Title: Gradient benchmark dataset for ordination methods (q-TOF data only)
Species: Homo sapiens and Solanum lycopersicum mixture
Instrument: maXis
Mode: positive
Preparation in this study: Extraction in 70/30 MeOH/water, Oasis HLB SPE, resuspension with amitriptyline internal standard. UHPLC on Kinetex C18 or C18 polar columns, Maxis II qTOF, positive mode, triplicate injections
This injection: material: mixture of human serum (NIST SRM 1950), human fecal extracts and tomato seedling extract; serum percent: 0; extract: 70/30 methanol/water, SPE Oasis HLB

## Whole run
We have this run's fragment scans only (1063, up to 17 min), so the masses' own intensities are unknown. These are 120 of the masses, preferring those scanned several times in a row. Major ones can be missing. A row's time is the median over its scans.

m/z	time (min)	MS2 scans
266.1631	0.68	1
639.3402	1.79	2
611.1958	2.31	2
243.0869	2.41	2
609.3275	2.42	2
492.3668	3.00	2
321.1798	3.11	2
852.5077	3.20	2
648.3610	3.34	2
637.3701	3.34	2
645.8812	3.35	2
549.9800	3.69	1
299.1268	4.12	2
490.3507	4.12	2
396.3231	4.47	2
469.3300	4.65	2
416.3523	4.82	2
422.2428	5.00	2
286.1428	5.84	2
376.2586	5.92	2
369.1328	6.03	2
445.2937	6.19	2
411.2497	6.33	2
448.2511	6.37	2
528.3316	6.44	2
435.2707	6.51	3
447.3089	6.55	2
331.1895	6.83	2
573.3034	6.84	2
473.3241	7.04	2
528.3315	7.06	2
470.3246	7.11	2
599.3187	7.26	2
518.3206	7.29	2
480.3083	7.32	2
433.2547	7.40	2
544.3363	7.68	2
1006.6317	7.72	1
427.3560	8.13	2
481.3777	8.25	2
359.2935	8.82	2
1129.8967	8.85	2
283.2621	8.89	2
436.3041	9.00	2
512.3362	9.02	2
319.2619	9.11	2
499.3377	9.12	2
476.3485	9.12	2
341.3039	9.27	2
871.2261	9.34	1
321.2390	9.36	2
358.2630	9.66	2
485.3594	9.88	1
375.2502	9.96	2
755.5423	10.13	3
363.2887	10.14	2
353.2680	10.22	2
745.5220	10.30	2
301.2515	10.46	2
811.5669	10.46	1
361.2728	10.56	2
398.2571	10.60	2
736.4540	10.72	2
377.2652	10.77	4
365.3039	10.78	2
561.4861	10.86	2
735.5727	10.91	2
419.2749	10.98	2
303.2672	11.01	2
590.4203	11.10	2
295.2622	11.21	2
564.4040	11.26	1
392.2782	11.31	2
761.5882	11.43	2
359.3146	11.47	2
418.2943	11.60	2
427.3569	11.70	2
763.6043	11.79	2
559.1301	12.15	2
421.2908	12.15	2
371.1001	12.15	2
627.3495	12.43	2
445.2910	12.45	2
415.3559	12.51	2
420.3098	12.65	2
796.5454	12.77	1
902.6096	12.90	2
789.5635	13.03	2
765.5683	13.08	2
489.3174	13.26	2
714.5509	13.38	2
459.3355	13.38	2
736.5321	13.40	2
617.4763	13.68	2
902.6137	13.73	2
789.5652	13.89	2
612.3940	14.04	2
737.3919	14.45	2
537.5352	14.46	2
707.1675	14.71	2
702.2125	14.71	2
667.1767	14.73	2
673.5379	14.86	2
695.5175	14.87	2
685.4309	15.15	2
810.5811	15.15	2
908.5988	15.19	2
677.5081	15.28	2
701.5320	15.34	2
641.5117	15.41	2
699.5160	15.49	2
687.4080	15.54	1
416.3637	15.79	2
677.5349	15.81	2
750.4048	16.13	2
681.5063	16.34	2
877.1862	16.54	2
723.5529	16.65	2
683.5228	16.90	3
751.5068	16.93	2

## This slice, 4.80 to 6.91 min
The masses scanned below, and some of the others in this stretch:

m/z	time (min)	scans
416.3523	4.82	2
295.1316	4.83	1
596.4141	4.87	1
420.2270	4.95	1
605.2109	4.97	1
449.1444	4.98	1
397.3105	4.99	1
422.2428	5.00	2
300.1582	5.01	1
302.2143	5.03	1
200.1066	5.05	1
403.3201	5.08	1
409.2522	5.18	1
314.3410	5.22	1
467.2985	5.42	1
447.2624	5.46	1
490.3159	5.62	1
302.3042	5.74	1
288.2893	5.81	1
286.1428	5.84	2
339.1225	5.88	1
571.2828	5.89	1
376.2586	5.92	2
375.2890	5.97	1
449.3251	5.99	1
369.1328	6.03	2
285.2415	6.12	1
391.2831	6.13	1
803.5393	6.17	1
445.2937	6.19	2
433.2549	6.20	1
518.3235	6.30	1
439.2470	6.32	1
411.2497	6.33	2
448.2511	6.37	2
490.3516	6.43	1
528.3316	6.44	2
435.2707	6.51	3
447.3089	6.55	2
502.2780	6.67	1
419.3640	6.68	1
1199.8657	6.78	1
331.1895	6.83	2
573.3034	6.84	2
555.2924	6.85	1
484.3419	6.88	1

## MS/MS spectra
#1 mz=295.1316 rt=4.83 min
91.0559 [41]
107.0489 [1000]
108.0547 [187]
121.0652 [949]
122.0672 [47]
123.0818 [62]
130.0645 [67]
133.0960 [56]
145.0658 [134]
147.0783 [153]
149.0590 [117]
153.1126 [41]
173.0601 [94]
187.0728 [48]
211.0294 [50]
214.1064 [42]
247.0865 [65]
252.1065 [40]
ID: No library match. No formula scored well. Low-mass fragments fit 130.0645 C9H8N+, 121.0652 C8H9O+, 107.0489 C7H7O+.

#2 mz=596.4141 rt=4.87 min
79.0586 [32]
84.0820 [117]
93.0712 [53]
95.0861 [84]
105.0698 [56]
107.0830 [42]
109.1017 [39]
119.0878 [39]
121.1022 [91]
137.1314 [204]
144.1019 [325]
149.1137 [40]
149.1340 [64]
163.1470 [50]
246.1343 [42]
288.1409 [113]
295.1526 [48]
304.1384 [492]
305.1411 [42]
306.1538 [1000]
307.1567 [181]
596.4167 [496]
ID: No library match. No formula scored well. Low-mass fragments fit 144.1019 C7H14NO2+, 105.0698 C8H9+, 95.0861 C7H11+.

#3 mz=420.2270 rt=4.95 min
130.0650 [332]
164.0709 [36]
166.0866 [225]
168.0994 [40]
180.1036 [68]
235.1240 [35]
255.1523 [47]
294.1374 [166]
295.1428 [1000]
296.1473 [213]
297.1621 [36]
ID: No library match. No formula scored well. Low-mass fragments fit 166.0866 C9H12NO2+, 130.0650 C9H8N+. Commonly read as 130.0650 (indole methylene), though other structures fit.

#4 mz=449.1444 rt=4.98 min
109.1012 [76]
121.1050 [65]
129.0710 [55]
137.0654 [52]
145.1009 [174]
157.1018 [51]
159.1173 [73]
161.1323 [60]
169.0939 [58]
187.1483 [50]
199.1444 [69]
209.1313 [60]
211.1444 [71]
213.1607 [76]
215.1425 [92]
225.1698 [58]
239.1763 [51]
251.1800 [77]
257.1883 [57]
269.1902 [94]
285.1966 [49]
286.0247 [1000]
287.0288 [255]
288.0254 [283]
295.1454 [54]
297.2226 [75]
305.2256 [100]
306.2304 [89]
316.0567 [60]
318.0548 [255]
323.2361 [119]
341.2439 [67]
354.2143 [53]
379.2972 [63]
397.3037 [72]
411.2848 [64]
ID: Likely formula C22H25ClN2O6 ([M+H]+, ion C22H26ClN2O6+). A better scan would help confirm this.
Chance of each structure for C22H25ClN2O6 [M+H]+: CCOC(=O)c1c(COCCNC(C)=O)nc(C)c(C(=O)OC)c1-c1ccccc1Cl (in silico), p=0.18 | other, p=0.82

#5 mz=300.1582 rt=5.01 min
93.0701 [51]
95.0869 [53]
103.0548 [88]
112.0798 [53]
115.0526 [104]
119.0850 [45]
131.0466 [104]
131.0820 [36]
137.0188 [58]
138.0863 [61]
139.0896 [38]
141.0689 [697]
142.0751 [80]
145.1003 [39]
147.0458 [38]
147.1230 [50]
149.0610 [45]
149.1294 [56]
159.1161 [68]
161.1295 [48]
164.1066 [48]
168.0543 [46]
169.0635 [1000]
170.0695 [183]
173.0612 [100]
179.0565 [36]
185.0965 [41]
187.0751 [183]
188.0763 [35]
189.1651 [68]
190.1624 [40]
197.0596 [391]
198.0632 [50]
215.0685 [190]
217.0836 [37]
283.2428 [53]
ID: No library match. No formula scored well. Low-mass fragments fit 159.1161 C12H15+, 141.0689 C11H9+, 93.0701 C7H9+.

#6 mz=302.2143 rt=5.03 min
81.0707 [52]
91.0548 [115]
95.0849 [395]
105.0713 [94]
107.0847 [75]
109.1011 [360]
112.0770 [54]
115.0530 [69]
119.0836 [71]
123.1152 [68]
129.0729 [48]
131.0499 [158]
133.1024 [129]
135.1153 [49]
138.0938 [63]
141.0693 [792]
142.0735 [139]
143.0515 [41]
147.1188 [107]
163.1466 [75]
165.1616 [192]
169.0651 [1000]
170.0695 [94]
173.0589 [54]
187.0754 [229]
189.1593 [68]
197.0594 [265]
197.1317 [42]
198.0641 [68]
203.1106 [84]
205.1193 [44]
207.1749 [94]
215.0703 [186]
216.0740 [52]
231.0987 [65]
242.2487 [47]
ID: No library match. No formula scored well. Low-mass fragments fit 109.1011 C8H13+, 95.0849 C7H11+.

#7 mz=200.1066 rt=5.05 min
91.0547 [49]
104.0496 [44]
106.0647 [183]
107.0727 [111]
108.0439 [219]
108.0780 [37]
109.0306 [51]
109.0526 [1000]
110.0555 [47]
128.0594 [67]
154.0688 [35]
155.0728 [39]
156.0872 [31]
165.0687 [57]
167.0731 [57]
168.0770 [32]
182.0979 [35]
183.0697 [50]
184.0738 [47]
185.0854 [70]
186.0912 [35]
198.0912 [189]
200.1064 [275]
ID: Likely formula C13H13NO ([M+H]+, ion C13H14NO+).
Chance of each structure for C13H13NO [M+H]+: 4-(2-methylanilino)phenol, Cc1ccccc1Nc1ccc(O)cc1, p=0.21 | other, p=0.79

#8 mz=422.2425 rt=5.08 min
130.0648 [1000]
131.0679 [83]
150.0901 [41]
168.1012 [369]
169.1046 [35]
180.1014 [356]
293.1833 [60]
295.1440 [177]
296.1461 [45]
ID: Likely formula C25H31N3O3 ([M+H]+, ion C25H32N3O3+).

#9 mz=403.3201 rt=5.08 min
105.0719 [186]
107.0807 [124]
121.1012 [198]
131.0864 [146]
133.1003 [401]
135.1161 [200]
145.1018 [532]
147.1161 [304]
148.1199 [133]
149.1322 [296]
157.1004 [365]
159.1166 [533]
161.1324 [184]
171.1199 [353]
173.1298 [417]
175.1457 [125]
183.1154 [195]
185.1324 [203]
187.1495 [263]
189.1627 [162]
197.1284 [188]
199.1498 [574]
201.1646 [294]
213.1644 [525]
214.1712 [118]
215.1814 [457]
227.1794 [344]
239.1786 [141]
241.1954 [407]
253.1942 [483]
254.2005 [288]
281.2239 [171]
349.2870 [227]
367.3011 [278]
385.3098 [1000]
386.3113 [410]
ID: Best ion formula, uncertain: C26H43O3+. Another ion of the same compound would help confirm this.

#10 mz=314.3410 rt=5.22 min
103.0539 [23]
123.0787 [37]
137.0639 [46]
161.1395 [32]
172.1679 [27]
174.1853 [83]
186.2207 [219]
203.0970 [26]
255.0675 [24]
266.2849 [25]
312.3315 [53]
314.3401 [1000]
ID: Ion formula C20H44NO+; adduct and structure open.
Chance of each structure: decyl-(8-hydroxyoctyl)-dimethylazanium, CCCCCCCCCC[N+](C)(C)CCCCCCCCO as [M]+, p=0.04 | tributyl(8-hydroxyoctyl)azanium, CCCC[N+](CCCC)(CCCC)CCCCCCCCO as [M]+, p=0.03 | CCCCCCCCN(CCCC)CCCCCCCCO as [M+H]+ (in silico), p=0.03 | other, p=0.90

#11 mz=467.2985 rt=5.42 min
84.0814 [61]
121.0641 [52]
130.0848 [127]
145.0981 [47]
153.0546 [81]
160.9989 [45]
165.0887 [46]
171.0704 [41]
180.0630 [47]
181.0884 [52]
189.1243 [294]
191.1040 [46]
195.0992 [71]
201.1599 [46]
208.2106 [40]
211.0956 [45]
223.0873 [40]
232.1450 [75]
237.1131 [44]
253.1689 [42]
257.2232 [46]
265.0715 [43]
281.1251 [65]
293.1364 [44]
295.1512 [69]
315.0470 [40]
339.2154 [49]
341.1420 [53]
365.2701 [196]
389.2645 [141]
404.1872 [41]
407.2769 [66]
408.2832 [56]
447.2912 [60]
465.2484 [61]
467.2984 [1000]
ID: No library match. No formula scored well. Precursor loses HF to 447.2912, C2H4O2 to 407.2769. Low-mass fragments fit 153.0546 C8H9O3+.

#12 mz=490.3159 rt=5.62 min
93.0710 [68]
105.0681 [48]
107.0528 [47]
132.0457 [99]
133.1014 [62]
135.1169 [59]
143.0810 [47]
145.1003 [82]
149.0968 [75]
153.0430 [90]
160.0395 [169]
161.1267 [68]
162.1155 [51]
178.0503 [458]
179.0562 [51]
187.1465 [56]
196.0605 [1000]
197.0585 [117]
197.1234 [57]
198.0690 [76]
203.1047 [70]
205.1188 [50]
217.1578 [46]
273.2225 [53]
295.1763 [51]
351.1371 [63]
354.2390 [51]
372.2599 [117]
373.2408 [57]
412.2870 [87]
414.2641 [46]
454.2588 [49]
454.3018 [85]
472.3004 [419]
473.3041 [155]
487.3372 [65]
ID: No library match. No formula scored well. Low-mass fragments fit 145.1003 C11H13+, 135.1169 C10H15+, 133.1014 C10H13+.

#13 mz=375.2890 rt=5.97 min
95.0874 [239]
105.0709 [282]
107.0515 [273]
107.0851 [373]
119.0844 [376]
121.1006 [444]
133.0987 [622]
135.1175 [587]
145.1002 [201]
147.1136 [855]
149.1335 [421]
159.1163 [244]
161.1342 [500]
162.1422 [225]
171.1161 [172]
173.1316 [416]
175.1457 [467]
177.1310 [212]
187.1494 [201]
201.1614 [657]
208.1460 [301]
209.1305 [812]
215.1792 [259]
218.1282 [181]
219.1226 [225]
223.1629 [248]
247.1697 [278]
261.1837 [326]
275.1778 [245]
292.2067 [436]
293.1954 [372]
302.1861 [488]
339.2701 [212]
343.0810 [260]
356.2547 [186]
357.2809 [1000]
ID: Ion formula C24H39O3+; adduct and structure open. Some main peaks are unassigned, so the spectrum may be mixed.

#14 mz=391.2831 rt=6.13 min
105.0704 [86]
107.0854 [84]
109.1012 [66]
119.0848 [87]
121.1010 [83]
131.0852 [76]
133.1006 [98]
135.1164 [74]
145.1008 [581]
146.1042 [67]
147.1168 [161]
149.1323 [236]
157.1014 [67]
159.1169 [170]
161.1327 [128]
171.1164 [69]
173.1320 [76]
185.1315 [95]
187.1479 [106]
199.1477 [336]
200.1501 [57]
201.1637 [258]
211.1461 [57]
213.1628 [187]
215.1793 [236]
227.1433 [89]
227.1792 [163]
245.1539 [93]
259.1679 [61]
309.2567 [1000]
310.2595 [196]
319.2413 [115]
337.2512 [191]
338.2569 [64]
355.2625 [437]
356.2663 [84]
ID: Level 2: 12-Ketolithocholic acid | C24H38O4 | [M+H]+ | CC(CCC(=O)O)C1CCC2C3CCC4CC(O)CCC4(C)C3CC(=O)C12C

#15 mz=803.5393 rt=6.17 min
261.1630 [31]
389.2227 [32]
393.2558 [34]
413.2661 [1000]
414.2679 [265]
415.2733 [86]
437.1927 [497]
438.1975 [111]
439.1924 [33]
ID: Comes out with scan 14, and the two masses fit one molecule, C24H38O4, as [M+H]+ there and [2M+Na]+ here. So this ion is probably C48H76NaO8+.

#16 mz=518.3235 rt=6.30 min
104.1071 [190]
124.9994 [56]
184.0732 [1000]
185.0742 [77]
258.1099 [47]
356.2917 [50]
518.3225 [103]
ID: Level 3: LPC 18:3 | C26H48NO7P | [M+H]+. Double-bond position and branching are not determined.

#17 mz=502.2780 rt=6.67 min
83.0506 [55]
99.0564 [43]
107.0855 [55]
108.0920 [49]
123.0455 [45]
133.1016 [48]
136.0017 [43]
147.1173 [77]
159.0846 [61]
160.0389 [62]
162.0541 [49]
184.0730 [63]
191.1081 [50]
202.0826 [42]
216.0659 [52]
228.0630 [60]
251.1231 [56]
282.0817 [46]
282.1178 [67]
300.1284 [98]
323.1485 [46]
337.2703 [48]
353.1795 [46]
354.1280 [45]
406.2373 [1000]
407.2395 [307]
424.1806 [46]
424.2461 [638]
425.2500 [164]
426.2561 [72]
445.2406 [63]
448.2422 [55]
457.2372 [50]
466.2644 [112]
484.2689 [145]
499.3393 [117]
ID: Best ion formula, uncertain: C28H40NO7+.

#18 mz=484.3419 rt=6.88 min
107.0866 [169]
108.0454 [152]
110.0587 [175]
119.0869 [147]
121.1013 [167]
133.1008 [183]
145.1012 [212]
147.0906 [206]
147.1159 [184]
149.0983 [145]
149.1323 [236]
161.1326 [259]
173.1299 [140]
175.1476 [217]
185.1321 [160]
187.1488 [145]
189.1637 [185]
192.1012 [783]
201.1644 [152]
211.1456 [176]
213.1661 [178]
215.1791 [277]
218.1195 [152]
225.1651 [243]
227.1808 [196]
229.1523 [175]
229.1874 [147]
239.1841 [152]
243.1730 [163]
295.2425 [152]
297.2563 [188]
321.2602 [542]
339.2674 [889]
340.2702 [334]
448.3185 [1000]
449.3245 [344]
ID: Likely formula C30H45NO4 ([M+H]+, ion C30H46NO4+).
Chance of each structure for C30H45NO4 [M+H]+: CC(CCC(=O)Nc1ccccc1O)C1CCC2C3CCC4CC(O)CCC4(C)C3CC(O)C12C (in silico), p=0.13 | other, p=0.87

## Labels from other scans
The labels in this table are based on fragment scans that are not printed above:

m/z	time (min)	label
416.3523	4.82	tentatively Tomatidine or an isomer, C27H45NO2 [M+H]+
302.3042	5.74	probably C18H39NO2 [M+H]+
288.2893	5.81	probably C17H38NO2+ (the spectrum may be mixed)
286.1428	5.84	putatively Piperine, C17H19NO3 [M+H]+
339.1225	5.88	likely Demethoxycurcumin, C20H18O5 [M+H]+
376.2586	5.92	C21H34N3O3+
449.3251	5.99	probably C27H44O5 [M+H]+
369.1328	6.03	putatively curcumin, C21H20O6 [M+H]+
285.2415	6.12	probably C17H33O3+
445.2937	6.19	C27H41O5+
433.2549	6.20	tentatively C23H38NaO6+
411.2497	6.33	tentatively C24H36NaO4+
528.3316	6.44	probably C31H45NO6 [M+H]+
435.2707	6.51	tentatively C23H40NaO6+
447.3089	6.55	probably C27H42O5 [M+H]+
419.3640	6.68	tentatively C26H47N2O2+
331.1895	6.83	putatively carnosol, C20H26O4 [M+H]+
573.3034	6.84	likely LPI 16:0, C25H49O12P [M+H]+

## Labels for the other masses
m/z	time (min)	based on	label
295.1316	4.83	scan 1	not assigned
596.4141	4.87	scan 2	not assigned
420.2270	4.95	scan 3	not assigned
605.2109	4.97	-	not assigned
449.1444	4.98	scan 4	probably C22H25ClN2O6 [M+H]+
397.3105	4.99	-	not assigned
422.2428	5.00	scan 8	probably C25H31N3O3 [M+H]+
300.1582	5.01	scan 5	not assigned
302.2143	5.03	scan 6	not assigned
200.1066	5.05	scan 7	probably C13H13NO [M+H]+
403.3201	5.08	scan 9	tentatively C26H43O3+
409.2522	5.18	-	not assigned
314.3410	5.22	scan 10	C20H44NO+
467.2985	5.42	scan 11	not assigned
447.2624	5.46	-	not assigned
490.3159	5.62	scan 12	not assigned
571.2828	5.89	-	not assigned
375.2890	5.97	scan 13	probably C24H39O3+ (the spectrum may be mixed)
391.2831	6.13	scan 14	putatively 12-Ketolithocholic acid, C24H38O4 [M+H]+
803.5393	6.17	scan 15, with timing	probably [2M+Na]+ of the molecule that gives 391.2831 (putatively 12-Ketolithocholic acid)
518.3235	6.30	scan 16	LPC 18:3, C26H48NO7P [M+H]+
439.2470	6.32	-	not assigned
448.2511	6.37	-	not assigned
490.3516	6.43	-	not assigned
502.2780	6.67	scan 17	tentatively C28H40NO7+
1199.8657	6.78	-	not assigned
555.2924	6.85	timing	probably [M+H-H2O]+ of the molecule that gives 573.3034 (likely LPI 16:0)
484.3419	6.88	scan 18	probably C30H45NO4 [M+H]+

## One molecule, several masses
- At 6.13 min, 2 masses probably come from one molecule, putatively 12-Ketolithocholic acid (C24H38O4): 391.2831 [M+H]+ and 803.5393 [2M+Na]+.
- At 6.84 min, 2 masses probably come from one molecule, likely LPI 16:0 (C25H49O12P): 573.3034 [M+H]+ and 555.2924 [M+H-H2O]+.